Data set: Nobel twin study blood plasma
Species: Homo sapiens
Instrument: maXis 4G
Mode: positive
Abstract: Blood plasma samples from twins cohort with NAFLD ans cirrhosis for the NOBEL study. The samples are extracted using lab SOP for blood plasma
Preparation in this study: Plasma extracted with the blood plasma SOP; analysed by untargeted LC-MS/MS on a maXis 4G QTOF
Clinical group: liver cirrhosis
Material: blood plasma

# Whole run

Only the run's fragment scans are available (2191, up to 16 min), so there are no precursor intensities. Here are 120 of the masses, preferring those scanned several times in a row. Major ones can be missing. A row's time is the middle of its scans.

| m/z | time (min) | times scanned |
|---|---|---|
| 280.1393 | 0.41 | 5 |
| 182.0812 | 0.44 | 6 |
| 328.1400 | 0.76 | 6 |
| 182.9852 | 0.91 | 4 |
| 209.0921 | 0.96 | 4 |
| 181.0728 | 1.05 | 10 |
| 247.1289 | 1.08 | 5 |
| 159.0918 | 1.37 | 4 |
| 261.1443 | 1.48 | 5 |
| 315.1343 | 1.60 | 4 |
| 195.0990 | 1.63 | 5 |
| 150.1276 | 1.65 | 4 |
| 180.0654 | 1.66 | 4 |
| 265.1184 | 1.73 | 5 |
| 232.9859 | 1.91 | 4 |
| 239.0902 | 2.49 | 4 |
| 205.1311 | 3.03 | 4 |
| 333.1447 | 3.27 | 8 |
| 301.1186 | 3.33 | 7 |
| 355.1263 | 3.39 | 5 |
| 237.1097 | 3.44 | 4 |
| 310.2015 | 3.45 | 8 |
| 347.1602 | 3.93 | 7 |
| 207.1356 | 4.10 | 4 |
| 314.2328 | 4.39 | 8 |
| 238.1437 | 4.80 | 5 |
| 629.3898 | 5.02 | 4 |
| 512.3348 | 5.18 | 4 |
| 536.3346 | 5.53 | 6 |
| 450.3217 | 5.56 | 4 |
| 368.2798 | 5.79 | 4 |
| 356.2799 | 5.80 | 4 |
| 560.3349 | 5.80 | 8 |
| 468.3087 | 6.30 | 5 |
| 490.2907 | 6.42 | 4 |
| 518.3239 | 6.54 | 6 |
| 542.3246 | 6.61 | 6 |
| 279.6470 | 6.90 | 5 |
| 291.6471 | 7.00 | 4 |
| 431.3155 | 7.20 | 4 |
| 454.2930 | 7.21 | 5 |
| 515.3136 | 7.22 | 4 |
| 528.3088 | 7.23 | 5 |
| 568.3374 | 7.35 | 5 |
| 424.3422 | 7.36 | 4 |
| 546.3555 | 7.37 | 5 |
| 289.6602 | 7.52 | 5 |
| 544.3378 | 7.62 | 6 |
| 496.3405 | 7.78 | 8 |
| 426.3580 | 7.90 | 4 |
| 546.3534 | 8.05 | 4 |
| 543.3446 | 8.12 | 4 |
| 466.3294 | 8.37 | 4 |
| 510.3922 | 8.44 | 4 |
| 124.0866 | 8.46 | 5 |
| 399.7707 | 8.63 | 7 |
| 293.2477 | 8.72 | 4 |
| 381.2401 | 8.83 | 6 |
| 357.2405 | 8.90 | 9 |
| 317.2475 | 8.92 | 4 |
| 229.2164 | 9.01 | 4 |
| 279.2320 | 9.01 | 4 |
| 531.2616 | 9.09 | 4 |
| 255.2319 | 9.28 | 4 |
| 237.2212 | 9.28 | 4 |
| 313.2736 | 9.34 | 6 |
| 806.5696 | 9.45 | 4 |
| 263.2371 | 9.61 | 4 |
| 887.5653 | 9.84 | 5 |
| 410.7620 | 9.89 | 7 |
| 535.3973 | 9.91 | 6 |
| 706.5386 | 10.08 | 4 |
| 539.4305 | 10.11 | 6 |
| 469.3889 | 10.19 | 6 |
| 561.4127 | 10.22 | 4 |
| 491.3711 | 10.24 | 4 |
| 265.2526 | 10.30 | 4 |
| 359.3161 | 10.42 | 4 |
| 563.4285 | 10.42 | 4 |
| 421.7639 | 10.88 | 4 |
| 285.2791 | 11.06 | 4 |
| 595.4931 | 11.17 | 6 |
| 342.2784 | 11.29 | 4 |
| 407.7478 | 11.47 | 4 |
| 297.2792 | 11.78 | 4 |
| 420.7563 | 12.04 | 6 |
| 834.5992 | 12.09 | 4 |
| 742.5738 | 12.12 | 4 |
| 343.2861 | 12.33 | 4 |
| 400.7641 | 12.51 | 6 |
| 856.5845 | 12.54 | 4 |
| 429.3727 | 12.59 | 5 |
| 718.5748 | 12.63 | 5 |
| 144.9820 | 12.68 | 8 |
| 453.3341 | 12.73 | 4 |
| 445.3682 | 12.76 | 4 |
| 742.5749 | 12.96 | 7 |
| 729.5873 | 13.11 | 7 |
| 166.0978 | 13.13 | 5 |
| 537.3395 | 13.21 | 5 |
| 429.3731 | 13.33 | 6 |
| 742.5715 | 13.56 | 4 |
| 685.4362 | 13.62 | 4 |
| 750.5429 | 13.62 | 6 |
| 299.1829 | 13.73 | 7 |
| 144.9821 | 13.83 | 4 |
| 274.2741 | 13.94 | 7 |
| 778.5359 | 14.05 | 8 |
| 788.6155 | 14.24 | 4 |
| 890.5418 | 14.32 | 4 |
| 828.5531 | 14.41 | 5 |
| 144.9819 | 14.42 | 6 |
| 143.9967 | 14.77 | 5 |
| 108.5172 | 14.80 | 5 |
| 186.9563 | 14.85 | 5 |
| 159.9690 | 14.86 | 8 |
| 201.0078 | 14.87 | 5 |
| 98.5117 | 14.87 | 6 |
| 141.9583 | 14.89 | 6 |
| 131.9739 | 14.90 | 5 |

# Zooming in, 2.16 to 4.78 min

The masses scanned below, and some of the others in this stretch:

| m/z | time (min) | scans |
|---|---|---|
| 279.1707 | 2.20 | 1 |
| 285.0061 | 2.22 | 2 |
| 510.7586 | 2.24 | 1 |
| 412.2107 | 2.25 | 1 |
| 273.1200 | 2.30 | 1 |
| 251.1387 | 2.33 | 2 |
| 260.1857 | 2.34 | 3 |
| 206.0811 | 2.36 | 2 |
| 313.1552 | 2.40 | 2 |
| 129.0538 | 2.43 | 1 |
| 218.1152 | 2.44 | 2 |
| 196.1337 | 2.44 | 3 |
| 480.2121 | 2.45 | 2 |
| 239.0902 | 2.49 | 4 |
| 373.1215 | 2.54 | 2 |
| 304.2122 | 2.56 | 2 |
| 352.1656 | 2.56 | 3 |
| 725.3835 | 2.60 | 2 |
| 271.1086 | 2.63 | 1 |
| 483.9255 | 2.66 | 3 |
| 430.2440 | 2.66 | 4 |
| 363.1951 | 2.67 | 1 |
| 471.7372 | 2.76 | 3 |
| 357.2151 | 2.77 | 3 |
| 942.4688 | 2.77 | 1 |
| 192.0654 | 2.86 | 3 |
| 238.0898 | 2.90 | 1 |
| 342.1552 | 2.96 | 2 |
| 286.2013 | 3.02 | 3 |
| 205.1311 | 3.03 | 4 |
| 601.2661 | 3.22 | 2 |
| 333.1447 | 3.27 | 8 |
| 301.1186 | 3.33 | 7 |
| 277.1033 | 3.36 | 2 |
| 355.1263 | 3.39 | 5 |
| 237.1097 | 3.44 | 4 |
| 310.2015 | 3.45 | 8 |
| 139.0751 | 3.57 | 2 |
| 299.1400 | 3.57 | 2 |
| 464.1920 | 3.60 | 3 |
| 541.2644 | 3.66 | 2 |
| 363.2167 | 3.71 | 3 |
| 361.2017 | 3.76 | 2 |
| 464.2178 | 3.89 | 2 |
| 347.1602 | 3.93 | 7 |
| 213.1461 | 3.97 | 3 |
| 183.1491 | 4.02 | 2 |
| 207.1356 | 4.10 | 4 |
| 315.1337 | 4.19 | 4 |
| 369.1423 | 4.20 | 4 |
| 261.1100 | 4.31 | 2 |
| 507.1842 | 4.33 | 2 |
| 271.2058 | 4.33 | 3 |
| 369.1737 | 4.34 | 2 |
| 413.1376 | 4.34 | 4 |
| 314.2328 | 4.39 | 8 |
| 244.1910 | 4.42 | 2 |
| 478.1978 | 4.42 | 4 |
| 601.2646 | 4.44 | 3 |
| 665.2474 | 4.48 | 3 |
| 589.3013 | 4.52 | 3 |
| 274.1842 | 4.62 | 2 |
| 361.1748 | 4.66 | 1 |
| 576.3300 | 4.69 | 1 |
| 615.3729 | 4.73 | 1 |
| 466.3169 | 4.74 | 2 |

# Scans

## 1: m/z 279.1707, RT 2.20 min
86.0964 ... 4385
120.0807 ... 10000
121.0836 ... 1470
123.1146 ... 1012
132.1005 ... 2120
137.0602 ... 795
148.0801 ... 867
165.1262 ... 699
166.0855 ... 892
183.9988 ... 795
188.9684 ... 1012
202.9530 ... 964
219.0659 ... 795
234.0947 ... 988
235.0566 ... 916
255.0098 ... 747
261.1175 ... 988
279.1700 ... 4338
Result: C15H23N2O3+; most likely C15H22N2O3 as [M+H]+. No structure assigned. Estimated probability 0.80. Likely class: Carboxylic acids and derivatives.
Annotated peaks:
86.0964: C5H12N+ (C10H11NO3 lost)
120.0807: C8H10N+ (C7H13NO3 lost)
137.0602: C8H9O2+ (C7H14N2O lost)
165.1262: C11H17O+ (C4H6N2O2 lost)
166.0855: C9H12NO2+ (C6H11NO lost)
279.1700: precursor

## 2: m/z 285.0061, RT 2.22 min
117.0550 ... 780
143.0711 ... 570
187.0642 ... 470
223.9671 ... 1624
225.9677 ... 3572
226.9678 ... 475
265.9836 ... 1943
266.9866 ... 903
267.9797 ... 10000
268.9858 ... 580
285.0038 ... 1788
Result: Reads as inorganic or metal-containing ion. A better scan would help confirm this. Estimated probability 0.65.

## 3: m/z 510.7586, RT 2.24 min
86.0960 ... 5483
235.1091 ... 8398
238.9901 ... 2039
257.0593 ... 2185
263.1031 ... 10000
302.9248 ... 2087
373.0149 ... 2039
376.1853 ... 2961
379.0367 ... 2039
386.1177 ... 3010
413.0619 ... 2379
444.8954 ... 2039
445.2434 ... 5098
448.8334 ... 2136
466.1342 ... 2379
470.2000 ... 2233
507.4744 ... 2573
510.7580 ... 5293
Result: Fragments with one fitting formula: 86.0960 C5H12N+. Possible markers: 86.0960 (leucine or isoleucine immonium). Formula: undetermined. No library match.

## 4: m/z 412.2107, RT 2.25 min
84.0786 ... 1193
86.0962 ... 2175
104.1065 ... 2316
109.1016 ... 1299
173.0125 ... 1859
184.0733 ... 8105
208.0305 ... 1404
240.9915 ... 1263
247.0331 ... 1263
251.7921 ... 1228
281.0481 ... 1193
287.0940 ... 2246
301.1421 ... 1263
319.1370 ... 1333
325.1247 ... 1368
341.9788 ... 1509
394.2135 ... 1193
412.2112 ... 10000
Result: Fragments with one fitting formula: 104.1065 C5H14NO+, 86.0962 C5H12N+. Possible markers: 104.1065 (choline). Formula: undetermined. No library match.

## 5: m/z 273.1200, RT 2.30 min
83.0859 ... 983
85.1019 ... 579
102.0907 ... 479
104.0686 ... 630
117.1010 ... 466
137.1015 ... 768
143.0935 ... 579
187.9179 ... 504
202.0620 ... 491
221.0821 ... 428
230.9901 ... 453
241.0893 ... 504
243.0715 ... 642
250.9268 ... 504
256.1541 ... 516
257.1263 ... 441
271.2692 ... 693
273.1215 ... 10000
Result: Fragments with one fitting formula: 102.0907 C5H12NO+. Formula: undetermined. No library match.

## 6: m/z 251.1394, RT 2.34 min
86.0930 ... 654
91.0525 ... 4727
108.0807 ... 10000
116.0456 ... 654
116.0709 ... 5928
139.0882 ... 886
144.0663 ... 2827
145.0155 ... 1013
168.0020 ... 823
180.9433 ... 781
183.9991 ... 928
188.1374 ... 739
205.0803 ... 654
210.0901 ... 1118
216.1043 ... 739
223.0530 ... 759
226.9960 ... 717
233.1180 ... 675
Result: [M+H]+ of C13H18N2O3; best candidate, uncertain: Lacosamide, COCC(NC(C)=O)C(=O)NCc1ccccc1. Estimated probability 0.56. Likely class: Carboxylic acids and derivatives.
Ranked candidates for C13H18N2O3 [M+H]+:
Lacosamide, COCC(NC(C)=O)C(=O)NCc1ccccc1 0.56
other 0.44
Annotated peaks:
108.0807: C7H10N+ (C6H9NO3 lost)
116.0709: C5H10NO2+ (C8H9NO lost)

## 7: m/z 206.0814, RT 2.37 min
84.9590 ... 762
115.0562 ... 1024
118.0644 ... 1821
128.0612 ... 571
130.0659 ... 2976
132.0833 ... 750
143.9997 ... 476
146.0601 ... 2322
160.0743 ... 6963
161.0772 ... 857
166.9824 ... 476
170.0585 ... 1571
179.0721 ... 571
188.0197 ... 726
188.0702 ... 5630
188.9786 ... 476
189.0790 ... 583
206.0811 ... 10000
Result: Likely Indolelactic acid, O=C(O)C(O)Cc1c[nH]c2ccccc12 or a close isomer (C11H11NO3, [M+H]+). Estimated probability 0.84. Likely class: Indoles and derivatives.
Ranked candidates for C11H11NO3 [M+H]+:
Indolelactic acid, O=C(O)C(O)Cc1c[nH]c2ccccc12 0.43
other 0.57
Annotated peaks:
118.0644: C8H8N+ (C3H4O3 lost)
146.0601: C9H8NO+ (C2H4O2 lost)
160.0743: C10H10NO+ (CH2O2 lost)
188.0702: C11H10NO2+ (H2O lost)
206.0811: precursor

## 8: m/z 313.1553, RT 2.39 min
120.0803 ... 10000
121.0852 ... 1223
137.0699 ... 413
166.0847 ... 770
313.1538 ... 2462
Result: [M+H]+ of C18H20N2O3; a weak lead is Phe-Phe, NC(Cc1ccccc1)C(=O)NC(Cc1ccccc1)C(=O)O or something close to it. Estimated probability 0.52. Likely class: Carboxylic acids and derivatives. A better scan would help confirm this.
Annotated peaks:
120.0803: C8H10N+ (C10H11NO3 lost)
137.0699: C7H9N2O+ (C11H12O2 lost)
313.1538: precursor

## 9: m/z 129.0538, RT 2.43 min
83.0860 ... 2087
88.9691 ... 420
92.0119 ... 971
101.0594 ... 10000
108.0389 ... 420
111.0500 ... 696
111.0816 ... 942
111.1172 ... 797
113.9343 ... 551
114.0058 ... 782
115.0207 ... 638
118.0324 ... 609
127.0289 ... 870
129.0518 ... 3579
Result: Mass differences fit CO to 101.0594. Fragments with one fitting formula: 101.0594 C5H9O2+. Formula: undetermined. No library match.

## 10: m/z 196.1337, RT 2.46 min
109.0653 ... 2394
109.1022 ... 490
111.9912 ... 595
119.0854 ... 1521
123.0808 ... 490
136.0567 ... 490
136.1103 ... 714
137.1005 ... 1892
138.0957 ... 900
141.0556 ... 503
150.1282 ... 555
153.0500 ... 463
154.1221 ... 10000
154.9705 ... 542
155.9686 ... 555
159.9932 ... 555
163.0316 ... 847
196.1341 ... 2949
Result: Best ion formula, uncertain: C11H18NO2+. Estimated probability 0.86.
Annotated peaks:
109.0653: C7H9O+ (C4H9NO lost)
119.0854: C9H11+ (C2H7NO2 lost)
123.0808: C8H11O+ (C3H7NO lost)
150.1282: C10H16N+ (CH2O2 lost)
154.1221: C9H16NO+ (C2H2O lost)
196.1341: precursor

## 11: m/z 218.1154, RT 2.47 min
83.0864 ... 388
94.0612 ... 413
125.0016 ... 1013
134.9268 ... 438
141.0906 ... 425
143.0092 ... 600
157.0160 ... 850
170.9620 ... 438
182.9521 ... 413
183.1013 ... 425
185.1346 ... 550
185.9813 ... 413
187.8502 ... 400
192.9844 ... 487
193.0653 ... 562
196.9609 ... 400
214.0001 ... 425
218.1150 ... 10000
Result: Best ion formula, uncertain: C11H17NNaO2+. This ion alone may not settle the call.

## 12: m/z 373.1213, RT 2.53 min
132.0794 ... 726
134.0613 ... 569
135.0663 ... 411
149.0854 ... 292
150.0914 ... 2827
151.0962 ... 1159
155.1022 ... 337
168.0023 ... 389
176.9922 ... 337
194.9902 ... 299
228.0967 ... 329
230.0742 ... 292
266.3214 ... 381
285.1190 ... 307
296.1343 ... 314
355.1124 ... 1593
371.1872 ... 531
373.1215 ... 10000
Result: [M+H]+ of C19H20N2O4S; best candidate, uncertain: Hydroxypioglitazone, CC(O)c1ccc(CCOc2ccc(CC3SC(=O)NC3=O)cc2)nc1.

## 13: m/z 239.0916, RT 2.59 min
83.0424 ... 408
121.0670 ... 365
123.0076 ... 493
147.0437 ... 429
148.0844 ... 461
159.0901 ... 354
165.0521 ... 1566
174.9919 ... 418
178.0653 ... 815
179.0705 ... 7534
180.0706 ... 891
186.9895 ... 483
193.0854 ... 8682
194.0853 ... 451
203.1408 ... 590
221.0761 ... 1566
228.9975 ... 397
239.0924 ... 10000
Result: Mass differences fit CH2O2 to 193.0854, C2H4O2 to 179.0705. Formula: undetermined. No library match.

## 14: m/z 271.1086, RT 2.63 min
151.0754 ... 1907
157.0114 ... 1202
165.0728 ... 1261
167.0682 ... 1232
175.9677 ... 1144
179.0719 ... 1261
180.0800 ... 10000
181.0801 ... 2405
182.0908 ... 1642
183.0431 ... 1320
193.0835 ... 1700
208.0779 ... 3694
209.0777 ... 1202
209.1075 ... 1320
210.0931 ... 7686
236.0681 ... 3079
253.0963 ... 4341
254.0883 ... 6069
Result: Best ion formula, uncertain: C15H15N2O3+. A better scan would help confirm this.

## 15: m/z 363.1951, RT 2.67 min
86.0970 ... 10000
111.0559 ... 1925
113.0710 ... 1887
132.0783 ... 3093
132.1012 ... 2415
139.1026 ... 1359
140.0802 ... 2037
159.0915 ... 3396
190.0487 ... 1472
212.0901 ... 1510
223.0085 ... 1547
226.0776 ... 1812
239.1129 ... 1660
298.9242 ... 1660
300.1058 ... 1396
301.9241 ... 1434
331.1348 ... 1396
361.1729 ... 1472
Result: Fragments with one fitting formula: 159.0915 C10H11N2+, 132.1012 C6H14NO2+, 113.0710 C5H9N2O+. Possible markers: 159.0915 (tryptophan immonium). Formula: undetermined. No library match.

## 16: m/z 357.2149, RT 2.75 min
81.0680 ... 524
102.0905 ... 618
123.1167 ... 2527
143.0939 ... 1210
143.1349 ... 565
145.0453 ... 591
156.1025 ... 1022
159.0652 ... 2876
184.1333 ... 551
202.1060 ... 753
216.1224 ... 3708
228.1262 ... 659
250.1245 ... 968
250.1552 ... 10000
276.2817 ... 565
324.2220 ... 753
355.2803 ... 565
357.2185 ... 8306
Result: Fragments with one fitting formula: 123.1167 C9H15+. Formula: undetermined. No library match.

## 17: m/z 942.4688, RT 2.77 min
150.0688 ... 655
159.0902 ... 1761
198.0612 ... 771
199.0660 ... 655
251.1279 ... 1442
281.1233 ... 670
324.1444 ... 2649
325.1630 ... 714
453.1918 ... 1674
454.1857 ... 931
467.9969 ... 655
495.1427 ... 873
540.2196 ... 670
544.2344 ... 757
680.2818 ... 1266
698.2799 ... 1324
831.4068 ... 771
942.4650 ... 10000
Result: Best ion formula, uncertain: C43H64N11O13+. Estimated probability 0.58.
Ranked candidates for C43H63N11O13 [M+H]+:
CC(C)CC(NC(=O)C(CC(C)C)NC(=O)C(CO)NC(=O)C(C)NC(=O)C(CO)NC(=O)C(CCC(=O)O)NC(=O)C(Cc1c[nH]c2ccccc12)NC(=O)C(N)Cc1cnc[nH]1)C(=O)O 0.22
other 0.78
Annotated peaks:
324.1444: C17H18N5O2+
540.2196: C25H30N7O7+
942.4650: precursor

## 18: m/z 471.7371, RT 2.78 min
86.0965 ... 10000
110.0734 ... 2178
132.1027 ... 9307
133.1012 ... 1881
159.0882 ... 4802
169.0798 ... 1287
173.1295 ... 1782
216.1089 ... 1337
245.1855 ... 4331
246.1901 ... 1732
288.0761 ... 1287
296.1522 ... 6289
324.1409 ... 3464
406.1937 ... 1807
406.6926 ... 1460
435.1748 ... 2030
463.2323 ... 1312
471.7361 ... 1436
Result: Fragments with one fitting formula: 133.1012 C10H13+, 86.0965 C5H12N+. Possible markers: 86.0965 (leucine or isoleucine immonium). Formula: undetermined. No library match.

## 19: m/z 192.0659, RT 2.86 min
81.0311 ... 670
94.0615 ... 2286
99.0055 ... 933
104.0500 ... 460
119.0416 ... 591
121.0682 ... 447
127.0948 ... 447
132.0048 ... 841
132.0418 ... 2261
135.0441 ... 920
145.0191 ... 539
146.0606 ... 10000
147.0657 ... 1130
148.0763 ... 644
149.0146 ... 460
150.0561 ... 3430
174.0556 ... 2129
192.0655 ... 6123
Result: Ion formula C10H10NO3+; adduct and structure open. A better scan would help confirm this.

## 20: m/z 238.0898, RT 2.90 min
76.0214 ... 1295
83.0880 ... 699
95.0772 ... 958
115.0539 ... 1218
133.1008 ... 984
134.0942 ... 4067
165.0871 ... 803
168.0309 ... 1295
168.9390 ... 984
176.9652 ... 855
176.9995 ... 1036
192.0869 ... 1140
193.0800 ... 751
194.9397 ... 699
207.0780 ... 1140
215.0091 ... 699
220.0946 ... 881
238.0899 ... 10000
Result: Ion formula C12H16NO2S+; adduct and structure open. A better scan would help confirm this.

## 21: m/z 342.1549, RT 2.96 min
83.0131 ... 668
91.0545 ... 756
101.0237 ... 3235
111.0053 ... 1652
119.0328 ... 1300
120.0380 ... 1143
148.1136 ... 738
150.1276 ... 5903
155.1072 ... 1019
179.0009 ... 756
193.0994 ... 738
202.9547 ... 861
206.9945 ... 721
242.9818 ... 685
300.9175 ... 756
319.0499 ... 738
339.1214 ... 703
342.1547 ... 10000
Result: Best ion formula, uncertain: C16H24NO7+.

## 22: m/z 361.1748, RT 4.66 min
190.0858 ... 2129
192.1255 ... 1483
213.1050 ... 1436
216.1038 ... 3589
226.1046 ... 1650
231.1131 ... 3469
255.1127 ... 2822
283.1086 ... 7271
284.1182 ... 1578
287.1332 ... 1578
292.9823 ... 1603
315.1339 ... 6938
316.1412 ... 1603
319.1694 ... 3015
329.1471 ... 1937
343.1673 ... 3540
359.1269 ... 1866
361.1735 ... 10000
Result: Ion formula C19H25N2O5+; adduct and structure open. A better scan would help confirm this.

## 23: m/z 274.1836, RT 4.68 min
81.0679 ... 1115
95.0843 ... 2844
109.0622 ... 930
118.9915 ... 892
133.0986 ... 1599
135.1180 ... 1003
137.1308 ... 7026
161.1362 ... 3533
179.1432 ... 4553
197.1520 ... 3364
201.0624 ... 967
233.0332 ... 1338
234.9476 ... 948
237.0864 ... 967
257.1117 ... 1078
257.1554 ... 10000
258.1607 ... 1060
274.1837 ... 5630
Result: Best ion formula, uncertain: C14H28NO2S+. A better scan would help confirm this. Estimated probability 0.78.
Annotated peaks:
95.0843: C7H11+ (C7H17NO2S lost)
161.1362: C9H21S+ (C5H7NO2 lost)
179.1432: C12H19O+
257.1554: C14H25O2S+ (NH3 lost)
274.1837: precursor

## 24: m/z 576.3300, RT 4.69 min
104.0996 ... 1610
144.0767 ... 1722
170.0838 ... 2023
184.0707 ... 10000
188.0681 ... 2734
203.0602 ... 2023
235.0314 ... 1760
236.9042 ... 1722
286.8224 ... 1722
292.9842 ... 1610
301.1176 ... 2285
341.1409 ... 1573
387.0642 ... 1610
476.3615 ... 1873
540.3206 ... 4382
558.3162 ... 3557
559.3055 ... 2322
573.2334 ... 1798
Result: Ion formula C28H51NO9P+; adduct and structure open. A better scan would help confirm this.

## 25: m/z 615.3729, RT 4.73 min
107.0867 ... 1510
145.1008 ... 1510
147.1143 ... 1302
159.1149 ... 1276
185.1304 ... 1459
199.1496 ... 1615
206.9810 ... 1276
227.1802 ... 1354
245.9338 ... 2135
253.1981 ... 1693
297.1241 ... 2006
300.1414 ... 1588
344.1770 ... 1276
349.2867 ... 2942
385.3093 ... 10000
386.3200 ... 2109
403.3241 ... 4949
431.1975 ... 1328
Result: Ion formula C32H55O11+; adduct and structure open. A better scan would help confirm this.

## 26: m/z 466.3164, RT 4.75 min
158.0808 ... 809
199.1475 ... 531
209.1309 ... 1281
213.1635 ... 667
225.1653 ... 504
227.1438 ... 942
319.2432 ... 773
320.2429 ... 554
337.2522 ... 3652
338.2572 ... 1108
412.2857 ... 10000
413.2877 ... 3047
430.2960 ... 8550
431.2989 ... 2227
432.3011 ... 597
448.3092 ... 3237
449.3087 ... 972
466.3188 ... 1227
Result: Ion formula C26H44NO6+; adduct and structure open. A better scan would help confirm this.

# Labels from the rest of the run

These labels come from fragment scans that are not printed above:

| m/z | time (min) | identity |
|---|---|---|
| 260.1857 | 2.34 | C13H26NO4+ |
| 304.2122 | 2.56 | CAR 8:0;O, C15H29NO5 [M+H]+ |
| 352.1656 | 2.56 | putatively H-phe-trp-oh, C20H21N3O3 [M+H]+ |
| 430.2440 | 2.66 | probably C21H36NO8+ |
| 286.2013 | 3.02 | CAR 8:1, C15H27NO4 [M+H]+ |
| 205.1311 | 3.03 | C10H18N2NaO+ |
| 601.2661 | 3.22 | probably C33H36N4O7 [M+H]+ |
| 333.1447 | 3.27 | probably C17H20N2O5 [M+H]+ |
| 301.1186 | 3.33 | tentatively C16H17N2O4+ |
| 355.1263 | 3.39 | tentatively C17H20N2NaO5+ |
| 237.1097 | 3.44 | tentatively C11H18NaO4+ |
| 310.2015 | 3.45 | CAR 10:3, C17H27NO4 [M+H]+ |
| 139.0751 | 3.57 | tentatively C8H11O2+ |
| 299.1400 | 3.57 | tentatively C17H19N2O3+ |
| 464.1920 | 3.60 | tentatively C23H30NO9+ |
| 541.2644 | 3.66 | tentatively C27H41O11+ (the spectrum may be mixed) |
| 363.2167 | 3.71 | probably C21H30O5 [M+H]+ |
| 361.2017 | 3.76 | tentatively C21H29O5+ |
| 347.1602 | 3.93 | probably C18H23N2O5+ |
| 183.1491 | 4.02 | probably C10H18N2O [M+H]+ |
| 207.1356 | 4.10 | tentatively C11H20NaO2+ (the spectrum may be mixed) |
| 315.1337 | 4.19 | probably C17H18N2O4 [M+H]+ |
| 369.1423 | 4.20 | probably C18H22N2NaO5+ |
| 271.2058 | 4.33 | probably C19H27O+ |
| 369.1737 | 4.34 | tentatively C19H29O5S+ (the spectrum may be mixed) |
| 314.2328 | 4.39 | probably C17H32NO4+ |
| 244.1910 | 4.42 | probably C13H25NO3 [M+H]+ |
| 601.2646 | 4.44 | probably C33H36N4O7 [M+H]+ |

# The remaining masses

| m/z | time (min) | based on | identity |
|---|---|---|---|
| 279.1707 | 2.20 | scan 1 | probably C15H22N2O3 [M+H]+ |
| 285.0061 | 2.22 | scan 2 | probably an inorganic or metal-containing ion |
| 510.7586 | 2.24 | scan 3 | no label |
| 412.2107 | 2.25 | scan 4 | no label |
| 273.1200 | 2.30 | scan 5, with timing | probably [M+Na]+ of the molecule that gives 251.1387 (tentatively Lacosamide) |
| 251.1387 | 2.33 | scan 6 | tentatively Lacosamide, C13H18N2O3 [M+H]+ |
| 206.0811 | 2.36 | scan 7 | likely Indolelactic acid or an isomer, C11H11NO3 [M+H]+ |
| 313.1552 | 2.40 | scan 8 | tentatively Phe-Phe or an isomer, C18H20N2O3 [M+H]+ |
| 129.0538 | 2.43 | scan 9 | no label |
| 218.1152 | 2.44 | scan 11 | tentatively C11H17NNaO2+ |
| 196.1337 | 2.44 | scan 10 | tentatively C11H18NO2+ |
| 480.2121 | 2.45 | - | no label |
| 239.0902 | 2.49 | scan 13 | no label |
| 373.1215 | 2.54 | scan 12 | tentatively Hydroxypioglitazone, C19H20N2O4S [M+H]+ |
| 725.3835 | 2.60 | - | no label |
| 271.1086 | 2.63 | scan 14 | tentatively C15H15N2O3+ |
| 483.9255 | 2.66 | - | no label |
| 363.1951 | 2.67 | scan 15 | no label |
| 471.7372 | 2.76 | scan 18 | no label |
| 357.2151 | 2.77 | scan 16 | no label |
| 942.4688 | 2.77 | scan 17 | tentatively C43H64N11O13+ |
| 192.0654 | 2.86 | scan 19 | probably C10H10NO3+ |
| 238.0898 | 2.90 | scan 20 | probably C12H16NO2S+ |
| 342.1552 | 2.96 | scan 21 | tentatively C16H24NO7+ |
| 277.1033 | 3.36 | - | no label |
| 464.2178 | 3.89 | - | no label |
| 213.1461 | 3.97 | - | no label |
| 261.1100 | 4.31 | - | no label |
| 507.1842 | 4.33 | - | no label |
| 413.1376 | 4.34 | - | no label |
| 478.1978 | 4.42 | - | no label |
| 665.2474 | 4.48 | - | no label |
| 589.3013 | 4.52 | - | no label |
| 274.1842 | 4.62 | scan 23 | tentatively C14H28NO2S+ |
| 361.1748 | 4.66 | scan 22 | probably C19H25N2O5+ |
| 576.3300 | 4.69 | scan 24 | probably C28H51NO9P+ |
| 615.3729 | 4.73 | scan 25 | probably C32H55O11+ |
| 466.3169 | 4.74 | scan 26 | probably C26H44NO6+ |

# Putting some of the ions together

- At 2.33 min, 2 masses probably come from one molecule, tentatively Lacosamide (C13H18N2O3): 251.1387 [M+H]+ and 273.1200 [M+Na]+.